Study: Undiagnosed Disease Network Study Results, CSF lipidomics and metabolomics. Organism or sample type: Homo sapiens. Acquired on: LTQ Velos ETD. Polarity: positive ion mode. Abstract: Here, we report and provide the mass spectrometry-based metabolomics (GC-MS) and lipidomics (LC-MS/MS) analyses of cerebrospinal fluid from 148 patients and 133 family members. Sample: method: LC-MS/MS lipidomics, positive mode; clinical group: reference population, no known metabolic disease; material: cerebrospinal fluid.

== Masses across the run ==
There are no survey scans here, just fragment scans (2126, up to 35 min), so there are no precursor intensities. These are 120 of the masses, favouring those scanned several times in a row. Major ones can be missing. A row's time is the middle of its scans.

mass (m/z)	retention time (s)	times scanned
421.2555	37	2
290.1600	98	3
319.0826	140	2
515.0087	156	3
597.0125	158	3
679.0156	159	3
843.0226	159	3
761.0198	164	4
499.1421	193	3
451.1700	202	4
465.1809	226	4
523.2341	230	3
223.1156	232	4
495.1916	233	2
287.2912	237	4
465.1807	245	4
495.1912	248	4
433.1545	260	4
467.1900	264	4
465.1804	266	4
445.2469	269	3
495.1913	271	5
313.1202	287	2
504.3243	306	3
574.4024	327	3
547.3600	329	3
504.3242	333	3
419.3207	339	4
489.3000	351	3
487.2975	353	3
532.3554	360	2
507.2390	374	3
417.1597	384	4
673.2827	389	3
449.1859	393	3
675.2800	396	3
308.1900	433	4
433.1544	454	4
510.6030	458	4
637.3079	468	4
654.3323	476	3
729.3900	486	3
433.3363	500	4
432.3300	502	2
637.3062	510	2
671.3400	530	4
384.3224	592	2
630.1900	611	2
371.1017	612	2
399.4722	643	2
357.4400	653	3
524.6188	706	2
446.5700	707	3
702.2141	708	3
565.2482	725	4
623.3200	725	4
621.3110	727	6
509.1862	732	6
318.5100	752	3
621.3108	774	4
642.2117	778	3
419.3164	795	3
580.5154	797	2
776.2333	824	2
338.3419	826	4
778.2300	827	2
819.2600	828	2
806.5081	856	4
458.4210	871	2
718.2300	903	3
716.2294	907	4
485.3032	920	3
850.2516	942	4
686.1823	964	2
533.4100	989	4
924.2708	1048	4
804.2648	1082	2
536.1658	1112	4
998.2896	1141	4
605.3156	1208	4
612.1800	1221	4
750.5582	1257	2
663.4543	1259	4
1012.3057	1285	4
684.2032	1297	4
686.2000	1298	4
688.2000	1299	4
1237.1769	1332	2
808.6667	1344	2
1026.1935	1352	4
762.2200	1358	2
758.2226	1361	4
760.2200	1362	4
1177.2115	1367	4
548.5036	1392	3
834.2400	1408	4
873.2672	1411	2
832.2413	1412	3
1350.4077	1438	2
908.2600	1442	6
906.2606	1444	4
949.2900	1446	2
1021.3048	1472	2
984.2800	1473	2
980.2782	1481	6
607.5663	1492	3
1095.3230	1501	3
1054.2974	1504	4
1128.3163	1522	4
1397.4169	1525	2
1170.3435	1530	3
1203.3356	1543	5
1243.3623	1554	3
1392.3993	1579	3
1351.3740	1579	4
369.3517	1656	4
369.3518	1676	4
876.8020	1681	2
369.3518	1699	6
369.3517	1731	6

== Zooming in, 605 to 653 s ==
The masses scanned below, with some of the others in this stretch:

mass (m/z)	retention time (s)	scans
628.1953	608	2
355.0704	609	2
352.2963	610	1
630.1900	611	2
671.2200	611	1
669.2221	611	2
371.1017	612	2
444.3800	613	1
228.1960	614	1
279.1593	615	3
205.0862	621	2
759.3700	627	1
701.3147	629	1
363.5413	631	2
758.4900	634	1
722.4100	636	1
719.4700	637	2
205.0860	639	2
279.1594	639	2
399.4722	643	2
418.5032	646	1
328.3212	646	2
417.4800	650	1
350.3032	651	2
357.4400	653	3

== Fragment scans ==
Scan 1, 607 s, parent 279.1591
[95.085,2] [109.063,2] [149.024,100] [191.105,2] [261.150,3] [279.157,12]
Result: C16H23O4+; most likely C16H22O4 as [M+H]+. No structure assigned. Estimated probability 0.98. Class: Benzene and substituted derivatives.
Annotated peaks: 149.024 C8H5O3+ | 279.157 C16H23O4+ precursor

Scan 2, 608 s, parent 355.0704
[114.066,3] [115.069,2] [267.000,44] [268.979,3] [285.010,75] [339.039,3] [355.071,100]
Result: Reads as siloxane background ion. Estimated probability 0.95.

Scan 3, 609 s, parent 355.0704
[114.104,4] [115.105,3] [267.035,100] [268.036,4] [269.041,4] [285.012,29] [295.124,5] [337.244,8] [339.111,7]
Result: Reads as siloxane background ion. This scan alone may not settle the call. Estimated probability 0.93.

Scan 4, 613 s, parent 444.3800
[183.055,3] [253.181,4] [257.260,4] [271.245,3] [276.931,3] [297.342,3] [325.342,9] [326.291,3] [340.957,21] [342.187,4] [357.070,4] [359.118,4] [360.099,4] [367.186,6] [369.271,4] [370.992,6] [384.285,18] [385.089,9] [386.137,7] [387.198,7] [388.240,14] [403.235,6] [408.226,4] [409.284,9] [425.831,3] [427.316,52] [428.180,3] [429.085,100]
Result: Reads as siloxane background ion. This scan alone may not settle the call. Estimated probability 0.93.

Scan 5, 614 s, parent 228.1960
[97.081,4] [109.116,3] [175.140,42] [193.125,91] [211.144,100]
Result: Ion formula probably C13H26NO2+. This scan alone may not settle the call. Some main peaks are unassigned, so the spectrum may be mixed.

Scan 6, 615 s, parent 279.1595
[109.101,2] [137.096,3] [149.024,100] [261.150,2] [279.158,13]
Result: Tentatively Dibutyl phthalate, CCCCOC(=O)c1ccccc1C(=O)OCCCC or a related isomer (C16H22O4, [M+H]+). Estimated probability 0.51.
Annotated peaks: 149.024 C8H5O3+ | 279.158 C16H23O4+ precursor

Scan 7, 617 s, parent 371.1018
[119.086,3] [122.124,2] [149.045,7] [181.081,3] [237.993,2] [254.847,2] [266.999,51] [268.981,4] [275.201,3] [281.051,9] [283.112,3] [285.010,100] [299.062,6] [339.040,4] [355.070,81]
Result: Reads as siloxane background ion. This scan alone may not settle the call. Estimated probability 0.93.

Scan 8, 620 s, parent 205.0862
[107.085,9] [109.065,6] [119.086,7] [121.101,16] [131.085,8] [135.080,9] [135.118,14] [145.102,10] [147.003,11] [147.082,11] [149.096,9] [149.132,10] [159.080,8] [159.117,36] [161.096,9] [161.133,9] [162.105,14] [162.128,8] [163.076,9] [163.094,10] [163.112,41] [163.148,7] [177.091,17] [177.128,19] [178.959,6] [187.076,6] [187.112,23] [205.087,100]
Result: Ion formula probably C12H13O3+. This scan alone may not settle the call.

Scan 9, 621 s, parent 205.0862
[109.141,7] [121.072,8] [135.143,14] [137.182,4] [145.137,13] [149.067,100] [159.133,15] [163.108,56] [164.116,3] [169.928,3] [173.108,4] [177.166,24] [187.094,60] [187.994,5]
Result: Ion formula probably C12H13O3+. This scan alone may not settle the call. Some main peaks are unassigned, so the spectrum may be mixed.

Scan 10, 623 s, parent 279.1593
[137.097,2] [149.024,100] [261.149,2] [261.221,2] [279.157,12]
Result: Tentatively Dibutyl phthalate, CCCCOC(=O)c1ccccc1C(=O)OCCCC or a related isomer (C16H22O4, [M+H]+). Estimated probability 0.51. Class: Benzene and substituted derivatives.
Annotated peaks: 149.024 C8H5O3+ | 279.157 C16H23O4+ precursor

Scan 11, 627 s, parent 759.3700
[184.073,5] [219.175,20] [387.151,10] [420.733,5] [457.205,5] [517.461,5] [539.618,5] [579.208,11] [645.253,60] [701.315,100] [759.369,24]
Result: Formula candidates: C39H55N2O13+ 0.19.

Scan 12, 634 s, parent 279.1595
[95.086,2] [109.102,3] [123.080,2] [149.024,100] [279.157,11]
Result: Tentatively Dibutyl phthalate, CCCCOC(=O)c1ccccc1C(=O)OCCCC or a related isomer (C16H22O4, [M+H]+). Estimated probability 0.52. Class: Benzene and substituted derivatives.
Annotated peaks: 149.024 C8H5O3+ | 279.157 C16H23O4+ precursor

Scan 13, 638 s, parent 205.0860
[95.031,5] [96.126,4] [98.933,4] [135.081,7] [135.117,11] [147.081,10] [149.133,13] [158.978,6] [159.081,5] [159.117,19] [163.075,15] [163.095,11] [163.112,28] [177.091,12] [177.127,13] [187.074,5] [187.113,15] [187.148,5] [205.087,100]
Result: Ion formula probably C12H13O3+. This scan alone may not settle the call.

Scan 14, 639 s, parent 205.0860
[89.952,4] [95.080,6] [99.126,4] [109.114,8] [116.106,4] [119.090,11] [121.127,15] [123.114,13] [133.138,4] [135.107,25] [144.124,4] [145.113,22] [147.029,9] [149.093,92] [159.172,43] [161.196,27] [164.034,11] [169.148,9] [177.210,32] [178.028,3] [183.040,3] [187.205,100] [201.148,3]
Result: Ion formula probably C12H13O3+. This scan alone may not settle the call. Some main peaks are unassigned, so the spectrum may be mixed.

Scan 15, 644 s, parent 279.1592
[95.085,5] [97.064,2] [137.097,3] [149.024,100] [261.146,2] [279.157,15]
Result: Tentatively Dibutyl phthalate, CCCCOC(=O)c1ccccc1C(=O)OCCCC or a related isomer (C16H22O4, [M+H]+). Estimated probability 0.51. Class: Benzene and substituted derivatives.
Annotated peaks: 95.085 C7H11+ | 149.024 C8H5O3+ | 279.157 C16H23O4+ precursor

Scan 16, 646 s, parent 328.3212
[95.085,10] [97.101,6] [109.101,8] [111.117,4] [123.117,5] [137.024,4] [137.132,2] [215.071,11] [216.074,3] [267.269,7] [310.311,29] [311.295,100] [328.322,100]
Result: [M+H]+ of C20H41NO2; probably NAE 18:0, CCCCCCCCCCCCCCCCCC(=O)NCCO or a near isomer. Estimated probability 0.70.
Annotated peaks: 95.085 C7H11+ | 97.101 C7H13+ | 109.101 C8H13+ | 123.117 C9H15+ | 267.269 C18H35O+ (loss of C2H7NO) | 310.311 C20H40NO+ (loss of H2O) | 311.295 C20H39O2+ (loss of NH3) | 328.322 C20H42NO2+ precursor

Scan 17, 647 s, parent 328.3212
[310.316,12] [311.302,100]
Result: Ion formula C20H42NO2+; adduct and structure open. Some main peaks are unassigned, so the spectrum may be mixed.

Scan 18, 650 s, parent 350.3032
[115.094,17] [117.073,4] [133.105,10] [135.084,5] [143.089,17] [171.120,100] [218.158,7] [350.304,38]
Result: Comes out with scan 16, and together they fit one molecule, C20H41NO2, as [M+H]+ there and [M+Na]+ here. That would make the ion C20H41NNaO2+.

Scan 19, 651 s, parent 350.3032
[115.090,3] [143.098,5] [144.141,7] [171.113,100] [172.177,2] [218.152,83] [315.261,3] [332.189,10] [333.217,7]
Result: Elutes with scan 16, and the two masses fit one molecule, C20H41NO2, as [M+H]+ there and [M+Na]+ here. The ion is then C20H41NNaO2+.

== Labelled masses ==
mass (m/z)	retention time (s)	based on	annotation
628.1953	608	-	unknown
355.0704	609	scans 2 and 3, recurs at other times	probably a siloxane background ion (perhaps background, or a peak's tail)
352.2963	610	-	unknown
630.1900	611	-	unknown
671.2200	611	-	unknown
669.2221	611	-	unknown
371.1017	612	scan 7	probably a siloxane background ion
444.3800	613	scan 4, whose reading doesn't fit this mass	unknown
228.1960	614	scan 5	tentatively C13H26NO2+ (the spectrum may be mixed)
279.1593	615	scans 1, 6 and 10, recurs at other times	tentatively Dibutyl phthalate or an isomer, C16H22O4 [M+H]+, usually a lab contaminant (perhaps background, or a peak's tail)
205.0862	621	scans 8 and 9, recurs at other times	tentatively C12H13O3+ (perhaps background, or a peak's tail)
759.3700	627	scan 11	unknown
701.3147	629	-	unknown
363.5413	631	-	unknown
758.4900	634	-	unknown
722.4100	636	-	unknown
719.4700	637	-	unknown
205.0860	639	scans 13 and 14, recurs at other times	tentatively C12H13O3+ (perhaps background, or a peak's tail)
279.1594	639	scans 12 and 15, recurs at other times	tentatively Dibutyl phthalate or an isomer, C16H22O4 [M+H]+, usually a lab contaminant (perhaps background, or a peak's tail)
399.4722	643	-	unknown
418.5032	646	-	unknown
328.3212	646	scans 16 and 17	likely NAE 18:0 or an isomer, C20H41NO2 [M+H]+
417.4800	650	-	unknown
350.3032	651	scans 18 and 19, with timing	probably [M+Na]+ of the molecule that gives 328.3212 (likely NAE 18:0 or an isomer)
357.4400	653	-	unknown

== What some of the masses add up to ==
- At 646 s, 2 masses probably come from one molecule, likely NAE 18:0 or an isomer (C20H41NO2): 328.3212 [M+H]+ and 350.3032 [M+Na]+.